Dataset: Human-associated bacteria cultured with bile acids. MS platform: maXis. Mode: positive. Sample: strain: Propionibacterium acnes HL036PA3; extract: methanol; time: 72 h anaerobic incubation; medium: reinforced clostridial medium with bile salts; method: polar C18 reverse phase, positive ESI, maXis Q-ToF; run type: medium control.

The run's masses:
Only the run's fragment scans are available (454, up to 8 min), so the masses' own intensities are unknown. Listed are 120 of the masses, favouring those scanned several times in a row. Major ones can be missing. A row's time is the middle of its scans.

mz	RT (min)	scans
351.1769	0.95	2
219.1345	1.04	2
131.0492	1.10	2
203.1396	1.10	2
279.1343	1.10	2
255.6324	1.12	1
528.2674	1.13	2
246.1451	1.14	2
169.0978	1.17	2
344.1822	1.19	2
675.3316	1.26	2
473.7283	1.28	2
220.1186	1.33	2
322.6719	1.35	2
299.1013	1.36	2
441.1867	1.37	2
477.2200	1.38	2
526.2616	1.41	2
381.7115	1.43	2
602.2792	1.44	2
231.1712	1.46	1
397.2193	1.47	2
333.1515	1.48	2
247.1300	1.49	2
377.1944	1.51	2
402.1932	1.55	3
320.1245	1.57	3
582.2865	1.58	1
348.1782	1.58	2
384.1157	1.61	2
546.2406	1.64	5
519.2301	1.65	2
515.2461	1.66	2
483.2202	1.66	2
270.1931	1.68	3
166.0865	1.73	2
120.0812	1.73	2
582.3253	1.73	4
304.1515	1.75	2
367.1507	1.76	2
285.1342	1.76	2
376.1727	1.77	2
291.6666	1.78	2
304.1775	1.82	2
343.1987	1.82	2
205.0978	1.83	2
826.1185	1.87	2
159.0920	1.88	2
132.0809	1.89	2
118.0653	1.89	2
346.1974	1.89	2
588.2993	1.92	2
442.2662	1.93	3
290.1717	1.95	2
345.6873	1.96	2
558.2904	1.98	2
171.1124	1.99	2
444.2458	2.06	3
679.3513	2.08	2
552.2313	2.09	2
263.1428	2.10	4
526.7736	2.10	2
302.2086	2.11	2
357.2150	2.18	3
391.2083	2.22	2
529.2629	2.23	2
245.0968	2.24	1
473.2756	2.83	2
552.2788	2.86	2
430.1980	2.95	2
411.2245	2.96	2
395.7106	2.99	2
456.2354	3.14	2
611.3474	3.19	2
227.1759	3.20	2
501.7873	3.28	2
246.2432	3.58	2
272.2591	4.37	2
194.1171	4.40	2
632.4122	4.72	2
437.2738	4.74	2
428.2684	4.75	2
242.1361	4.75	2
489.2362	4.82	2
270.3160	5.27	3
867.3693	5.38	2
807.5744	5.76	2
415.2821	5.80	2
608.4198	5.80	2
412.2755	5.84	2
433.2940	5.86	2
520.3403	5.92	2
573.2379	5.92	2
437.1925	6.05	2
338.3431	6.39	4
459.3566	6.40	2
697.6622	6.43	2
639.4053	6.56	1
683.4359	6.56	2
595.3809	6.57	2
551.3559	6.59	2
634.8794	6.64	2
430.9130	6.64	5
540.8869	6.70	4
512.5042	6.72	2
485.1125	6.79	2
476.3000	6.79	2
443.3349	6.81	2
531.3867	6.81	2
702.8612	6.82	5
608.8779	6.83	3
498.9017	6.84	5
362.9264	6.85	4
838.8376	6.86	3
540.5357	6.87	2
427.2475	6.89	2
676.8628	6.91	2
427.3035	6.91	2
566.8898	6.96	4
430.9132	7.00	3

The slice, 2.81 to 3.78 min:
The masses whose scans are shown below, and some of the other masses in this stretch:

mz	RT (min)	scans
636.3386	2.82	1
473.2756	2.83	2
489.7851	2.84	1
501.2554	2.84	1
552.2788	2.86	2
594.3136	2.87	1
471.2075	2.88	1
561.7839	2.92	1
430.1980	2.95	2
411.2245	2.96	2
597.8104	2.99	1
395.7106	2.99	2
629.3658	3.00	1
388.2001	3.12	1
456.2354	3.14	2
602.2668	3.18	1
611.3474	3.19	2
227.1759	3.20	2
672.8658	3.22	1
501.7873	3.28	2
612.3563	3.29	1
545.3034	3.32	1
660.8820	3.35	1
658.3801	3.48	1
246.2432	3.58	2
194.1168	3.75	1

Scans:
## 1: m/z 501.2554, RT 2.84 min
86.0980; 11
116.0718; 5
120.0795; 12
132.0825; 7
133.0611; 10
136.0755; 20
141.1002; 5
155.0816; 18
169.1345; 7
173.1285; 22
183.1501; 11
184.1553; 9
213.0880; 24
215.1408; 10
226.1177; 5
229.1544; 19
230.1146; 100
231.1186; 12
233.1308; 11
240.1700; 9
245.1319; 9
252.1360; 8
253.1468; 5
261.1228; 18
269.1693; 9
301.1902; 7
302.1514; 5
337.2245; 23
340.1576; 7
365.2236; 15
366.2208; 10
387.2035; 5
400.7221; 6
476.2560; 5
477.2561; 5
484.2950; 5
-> By mass alone: 169.1345 C9H17N2O+, 155.0816 C7H11N2O2+.

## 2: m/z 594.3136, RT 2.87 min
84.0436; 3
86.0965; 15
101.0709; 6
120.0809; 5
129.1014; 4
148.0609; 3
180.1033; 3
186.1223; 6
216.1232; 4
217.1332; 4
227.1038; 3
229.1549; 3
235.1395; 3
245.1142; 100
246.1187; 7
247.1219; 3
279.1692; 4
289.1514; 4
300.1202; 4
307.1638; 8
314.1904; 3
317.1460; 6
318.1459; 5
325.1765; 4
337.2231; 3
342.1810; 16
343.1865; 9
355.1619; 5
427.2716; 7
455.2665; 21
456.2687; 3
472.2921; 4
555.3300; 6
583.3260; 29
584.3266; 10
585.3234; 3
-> By mass alone: 120.0809 C8H10N+, 101.0709 C4H9N2O+, 86.0965 C5H12N+.

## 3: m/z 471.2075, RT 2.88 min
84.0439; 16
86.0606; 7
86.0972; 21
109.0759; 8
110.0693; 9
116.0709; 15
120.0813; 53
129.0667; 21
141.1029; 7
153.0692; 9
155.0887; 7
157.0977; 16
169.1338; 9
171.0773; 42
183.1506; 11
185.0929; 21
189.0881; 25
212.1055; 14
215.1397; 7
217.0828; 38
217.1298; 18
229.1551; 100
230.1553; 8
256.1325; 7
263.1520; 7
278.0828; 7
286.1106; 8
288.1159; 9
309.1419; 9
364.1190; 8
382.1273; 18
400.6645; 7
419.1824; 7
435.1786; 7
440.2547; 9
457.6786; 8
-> By mass alone: 169.1338 C9H17N2O+, 141.1029 C7H13N2O+, 120.0813 C8H10N+, 116.0709 C5H10NO2+, 109.0759 C6H9N2+, 86.0972 C5H12N+, 86.0606 C4H8NO+, 84.0439 C4H6NO+. Possible markers: 120.0813 (phenylalanine immonium), 86.0972 (leucine or isoleucine immonium), 84.0439 (glutamate or glutamine fragment).

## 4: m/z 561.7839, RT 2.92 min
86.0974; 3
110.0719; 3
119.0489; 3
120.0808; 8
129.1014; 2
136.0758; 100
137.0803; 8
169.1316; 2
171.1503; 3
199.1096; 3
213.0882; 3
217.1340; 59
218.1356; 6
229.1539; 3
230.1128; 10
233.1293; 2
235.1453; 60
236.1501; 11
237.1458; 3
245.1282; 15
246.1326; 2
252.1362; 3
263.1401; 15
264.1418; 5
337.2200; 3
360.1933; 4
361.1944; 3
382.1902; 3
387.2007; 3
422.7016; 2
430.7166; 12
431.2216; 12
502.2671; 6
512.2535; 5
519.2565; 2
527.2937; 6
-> By mass alone: 136.0758 C8H10NO+, 120.0808 C8H10N+. Possible markers: 136.0758 (tyrosine immonium).

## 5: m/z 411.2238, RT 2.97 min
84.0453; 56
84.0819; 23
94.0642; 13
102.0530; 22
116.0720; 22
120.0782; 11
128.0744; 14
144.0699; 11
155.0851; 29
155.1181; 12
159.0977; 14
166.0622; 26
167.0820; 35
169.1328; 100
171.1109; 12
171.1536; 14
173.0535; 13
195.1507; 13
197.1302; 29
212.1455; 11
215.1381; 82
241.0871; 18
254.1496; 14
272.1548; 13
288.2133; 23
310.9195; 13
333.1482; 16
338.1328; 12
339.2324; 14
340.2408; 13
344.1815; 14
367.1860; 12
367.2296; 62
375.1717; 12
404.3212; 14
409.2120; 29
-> Tentative composition C19H31N4O6+.

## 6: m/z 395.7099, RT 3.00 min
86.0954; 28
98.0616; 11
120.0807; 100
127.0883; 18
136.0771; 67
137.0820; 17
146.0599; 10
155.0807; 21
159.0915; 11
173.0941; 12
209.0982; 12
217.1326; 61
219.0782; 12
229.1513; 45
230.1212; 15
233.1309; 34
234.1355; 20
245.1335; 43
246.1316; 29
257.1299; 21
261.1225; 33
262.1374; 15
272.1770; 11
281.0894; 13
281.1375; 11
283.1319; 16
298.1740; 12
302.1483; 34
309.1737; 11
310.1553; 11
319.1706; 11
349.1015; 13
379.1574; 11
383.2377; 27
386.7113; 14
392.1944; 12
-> By mass alone: 159.0915 C10H11N2+, 120.0807 C8H10N+. Possible markers: 120.0807 (phenylalanine immonium).

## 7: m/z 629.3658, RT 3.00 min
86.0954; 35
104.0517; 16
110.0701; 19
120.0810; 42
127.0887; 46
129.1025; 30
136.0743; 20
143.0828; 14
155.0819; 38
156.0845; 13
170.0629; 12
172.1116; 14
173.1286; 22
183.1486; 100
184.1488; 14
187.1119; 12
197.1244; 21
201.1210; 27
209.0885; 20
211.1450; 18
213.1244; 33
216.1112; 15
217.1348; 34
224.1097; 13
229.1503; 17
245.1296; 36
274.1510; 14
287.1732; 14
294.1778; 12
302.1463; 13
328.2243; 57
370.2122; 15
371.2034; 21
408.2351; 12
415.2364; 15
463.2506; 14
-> Tentative composition C32H49N6O7+. Estimated probability 0.79.
Peak formulas, by exact mass:
371.2034: C15H27N6O5+
370.2122: C21H28N3O3+
302.1463: C11H20N5O5+
294.1778: C10H24N5O5+
274.1510: C10H20N5O4+
245.1296: C14H17N2O2+
213.1244: C10H17N2O3+
211.1450: C11H19N2O2+
209.0885: C5H13N4O5+
197.1244: C5H17N4O4+
187.1119: C13H15O+
183.1486: C10H19N2O+
173.1286: C8H17N2O2+
172.1116: C12H14N+
155.0819: C7H11N2O2+
136.0743: C6H8N4+•
129.1025: C6H13N2O+
120.0810: C8H10N+
Candidates for C32H48N6O7 [M+H]+, with the chance of each:
CCC(C)C(NC(=O)C1CCCN1C(=O)C(Cc1ccccc1)NC(=O)C1CCCN1C(=O)CN)C(=O)NC(C(=O)O)C(C)C 0.14
CCC(C)C(NC(=O)C(NC(=O)C1CCCN1C(=O)C(Cc1ccccc1)NC(=O)C1CCCN1C(=O)CN)C(C)C)C(=O)O 0.06
something else 0.80

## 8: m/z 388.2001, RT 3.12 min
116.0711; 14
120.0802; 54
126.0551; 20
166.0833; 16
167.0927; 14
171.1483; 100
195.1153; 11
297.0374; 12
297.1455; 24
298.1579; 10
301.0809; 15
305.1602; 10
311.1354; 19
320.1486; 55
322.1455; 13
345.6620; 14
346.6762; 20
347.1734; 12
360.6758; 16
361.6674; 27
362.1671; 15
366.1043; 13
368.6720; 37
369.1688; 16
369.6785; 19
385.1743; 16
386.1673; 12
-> By mass alone: 126.0551 C6H8NO2+, 120.0802 C8H10N+, 116.0711 C5H10NO2+. Possible markers: 120.0802 (phenylalanine immonium).

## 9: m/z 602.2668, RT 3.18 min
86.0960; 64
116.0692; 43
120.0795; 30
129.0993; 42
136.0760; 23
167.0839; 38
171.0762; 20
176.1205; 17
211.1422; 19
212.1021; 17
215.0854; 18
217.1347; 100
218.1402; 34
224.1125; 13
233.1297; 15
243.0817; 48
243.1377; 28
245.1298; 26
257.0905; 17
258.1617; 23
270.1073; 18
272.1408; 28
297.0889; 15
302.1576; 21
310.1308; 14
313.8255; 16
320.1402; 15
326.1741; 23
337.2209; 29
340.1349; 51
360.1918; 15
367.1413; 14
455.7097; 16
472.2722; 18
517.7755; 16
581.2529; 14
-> C29H40N5O7S+; most likely C29H39N5O7S as [M+H]+. No structure assigned. A better scan would help confirm this. Estimated probability 0.82.
Peak formulas, by exact mass:
302.1576: C18H24NOS+
258.1617: C17H22O2+•
243.1377: C16H19O2+
243.0817: C18H11O+
233.1297: C13H17N2O2+
224.1125: C8H18NO6+
217.1347: C13H17N2O+
212.1021: C9H14N3O3+
211.1422: C9H17N5O+•
176.1205: C7H18N3S+
171.0762: C7H11N2O3+
136.0760: C8H10NO+
86.0960: C5H12N+
Candidates for C29H39N5O7S [M+H]+, with the chance of each:
CSCCC(NC(=O)C1CCC(=O)N1)C(=O)N1CCCC1C(=O)NC(Cc1ccccc1)C(=O)N1CCCC1C(=O)O (in silico) 0.18
something else 0.82

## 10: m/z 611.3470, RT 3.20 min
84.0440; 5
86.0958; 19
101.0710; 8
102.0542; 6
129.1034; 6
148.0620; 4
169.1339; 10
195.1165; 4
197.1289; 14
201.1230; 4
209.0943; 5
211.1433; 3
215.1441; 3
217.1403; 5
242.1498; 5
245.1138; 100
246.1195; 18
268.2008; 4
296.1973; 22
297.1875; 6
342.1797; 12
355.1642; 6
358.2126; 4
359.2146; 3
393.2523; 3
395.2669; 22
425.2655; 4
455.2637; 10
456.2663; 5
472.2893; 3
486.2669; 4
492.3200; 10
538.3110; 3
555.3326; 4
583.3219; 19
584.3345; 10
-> By mass alone: 169.1339 C9H17N2O+, 102.0542 C4H8NO2+, 101.0710 C4H9N2O+, 86.0958 C5H12N+. Possible markers: 86.0958 (leucine or isoleucine immonium).

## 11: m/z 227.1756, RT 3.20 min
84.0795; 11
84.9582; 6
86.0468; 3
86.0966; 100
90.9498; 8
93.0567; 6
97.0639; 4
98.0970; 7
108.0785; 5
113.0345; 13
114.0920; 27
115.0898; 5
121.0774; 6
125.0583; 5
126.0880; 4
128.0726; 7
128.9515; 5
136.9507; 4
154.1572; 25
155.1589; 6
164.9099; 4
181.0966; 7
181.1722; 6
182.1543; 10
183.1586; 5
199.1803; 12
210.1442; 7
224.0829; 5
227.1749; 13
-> C12H23N2O2+; most likely C12H22N2O2 as [M+H]+. No structure assigned. A better scan would help confirm this. Estimated probability 0.76.
Peak formulas, by exact mass:
227.1749: precursor
199.1803: C11H23N2O+ loss of CO
182.1543: C11H20NO+ loss of CH3NO
114.0920: C6H12NO+ loss of C6H11NO
113.0345: C4H5N2O2+ loss of C8H18
98.0970: C6H12N+ loss of C6H11NO2
97.0639: C6H9O+ loss of C6H14N2O
86.0966: C5H12N+ loss of C7H11NO2
Candidates, with the chance of each:
Leucylleucine, CC(C)CC(N)C(=O)NC(CC(C)C)C(=O)O as [M+H-H2O]+ 0.10
Cyclo(L-leucyl-leucyl), CC(C)CC1NC(=O)C(CC(C)C)NC1=O as [M+H]+ 0.08
Cyclo-(Leu-Ile), CCC(C)C1N=C(O)C(CC(C)C)N=C1O as [M+H]+ 0.05
something else 0.77

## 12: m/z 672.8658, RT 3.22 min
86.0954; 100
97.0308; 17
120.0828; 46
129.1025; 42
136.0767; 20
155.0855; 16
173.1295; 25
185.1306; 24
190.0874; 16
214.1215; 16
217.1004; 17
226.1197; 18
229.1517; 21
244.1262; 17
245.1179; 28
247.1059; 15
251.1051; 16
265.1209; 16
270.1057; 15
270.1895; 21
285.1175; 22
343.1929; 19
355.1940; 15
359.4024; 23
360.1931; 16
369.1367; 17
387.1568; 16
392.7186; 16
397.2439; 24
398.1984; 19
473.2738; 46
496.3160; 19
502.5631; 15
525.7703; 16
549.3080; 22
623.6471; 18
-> By mass alone: 155.0855 C12H11+, 129.1025 C6H13N2O+.

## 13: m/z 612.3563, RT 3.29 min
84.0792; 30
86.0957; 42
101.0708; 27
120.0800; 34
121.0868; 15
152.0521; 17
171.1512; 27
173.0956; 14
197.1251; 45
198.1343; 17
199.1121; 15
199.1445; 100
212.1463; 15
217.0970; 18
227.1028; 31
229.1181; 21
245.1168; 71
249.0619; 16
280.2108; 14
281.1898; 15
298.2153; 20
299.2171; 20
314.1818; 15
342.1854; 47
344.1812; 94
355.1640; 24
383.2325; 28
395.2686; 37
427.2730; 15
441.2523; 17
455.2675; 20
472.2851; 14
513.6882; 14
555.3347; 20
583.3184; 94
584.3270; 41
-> Losses from the precursor: C2H4 to 584.3270. By mass alone: 121.0868 C5H13O3+, 120.0800 C8H10N+, 101.0708 C4H9N2O+, 86.0957 C5H12N+. Possible markers: 120.0800 (phenylalanine immonium), 86.0957 (leucine or isoleucine immonium).

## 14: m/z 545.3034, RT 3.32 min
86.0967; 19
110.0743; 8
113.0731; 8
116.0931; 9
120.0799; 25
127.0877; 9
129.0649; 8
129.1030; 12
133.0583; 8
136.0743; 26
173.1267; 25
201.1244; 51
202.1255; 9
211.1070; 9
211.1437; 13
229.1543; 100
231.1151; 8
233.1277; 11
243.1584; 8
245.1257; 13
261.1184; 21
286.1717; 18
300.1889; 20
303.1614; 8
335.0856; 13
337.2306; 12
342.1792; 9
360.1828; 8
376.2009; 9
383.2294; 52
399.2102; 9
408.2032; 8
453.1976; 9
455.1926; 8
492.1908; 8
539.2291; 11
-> By mass alone: 129.1030 C6H13N2O+, 129.0649 C5H9N2O2+, 120.0799 C8H10N+, 86.0967 C5H12N+. Possible markers: 120.0799 (phenylalanine immonium), 86.0967 (leucine or isoleucine immonium).

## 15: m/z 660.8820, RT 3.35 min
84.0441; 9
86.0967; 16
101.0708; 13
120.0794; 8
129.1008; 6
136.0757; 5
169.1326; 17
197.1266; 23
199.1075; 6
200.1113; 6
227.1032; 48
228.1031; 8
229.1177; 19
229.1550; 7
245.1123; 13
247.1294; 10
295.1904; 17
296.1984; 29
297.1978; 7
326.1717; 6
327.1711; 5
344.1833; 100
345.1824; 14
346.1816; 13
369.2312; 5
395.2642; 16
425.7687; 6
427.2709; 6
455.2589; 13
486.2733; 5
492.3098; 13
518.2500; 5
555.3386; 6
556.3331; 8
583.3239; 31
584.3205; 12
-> By mass alone: 101.0708 C4H9N2O+, 86.0967 C5H12N+, 84.0441 C4H6NO+. Possible markers: 86.0967 (leucine or isoleucine immonium).

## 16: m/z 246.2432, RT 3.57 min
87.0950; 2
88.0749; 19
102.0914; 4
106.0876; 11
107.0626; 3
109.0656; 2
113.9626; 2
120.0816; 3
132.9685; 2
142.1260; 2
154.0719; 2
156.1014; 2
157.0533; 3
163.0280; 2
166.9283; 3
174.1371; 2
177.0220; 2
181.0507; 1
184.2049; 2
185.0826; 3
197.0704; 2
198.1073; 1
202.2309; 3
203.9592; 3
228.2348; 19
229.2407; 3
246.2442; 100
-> The ion is C14H32NO2+.

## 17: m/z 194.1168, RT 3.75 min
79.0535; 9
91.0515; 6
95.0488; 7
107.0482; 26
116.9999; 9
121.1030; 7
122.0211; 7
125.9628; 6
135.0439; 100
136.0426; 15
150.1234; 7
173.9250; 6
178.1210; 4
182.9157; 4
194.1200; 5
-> The ion is C11H16NO2+. A better scan would help confirm this. Estimated probability 0.98.
Peak formulas, by exact mass:
135.0439: C8H7O2+ loss of C3H9N
107.0482: C7H7O+ loss of C4H9NO
95.0488: C6H7O+ loss of C5H9NO
79.0535: C6H7+ loss of C5H9NO2

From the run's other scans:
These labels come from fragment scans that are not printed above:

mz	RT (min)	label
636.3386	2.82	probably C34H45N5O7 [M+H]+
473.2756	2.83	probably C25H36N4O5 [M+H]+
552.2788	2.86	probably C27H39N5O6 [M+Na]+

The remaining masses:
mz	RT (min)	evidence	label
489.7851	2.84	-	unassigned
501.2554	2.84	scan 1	unassigned
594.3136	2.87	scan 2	unassigned
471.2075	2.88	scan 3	unassigned
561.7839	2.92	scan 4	unassigned
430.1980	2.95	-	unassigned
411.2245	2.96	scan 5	tentatively C19H31N4O6+
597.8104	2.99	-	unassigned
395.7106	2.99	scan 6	unassigned
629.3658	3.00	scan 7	tentatively C32H49N6O7+
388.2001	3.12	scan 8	unassigned
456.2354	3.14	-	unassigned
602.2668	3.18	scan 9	probably C29H39N5O7S [M+H]+
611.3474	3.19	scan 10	unassigned
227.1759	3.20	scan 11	probably C12H22N2O2 [M+H]+
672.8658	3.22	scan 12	unassigned
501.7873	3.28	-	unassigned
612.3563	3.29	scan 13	unassigned
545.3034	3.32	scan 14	unassigned
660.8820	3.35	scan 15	unassigned
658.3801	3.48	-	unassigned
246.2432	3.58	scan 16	probably C14H32NO2+
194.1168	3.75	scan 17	probably C11H16NO2+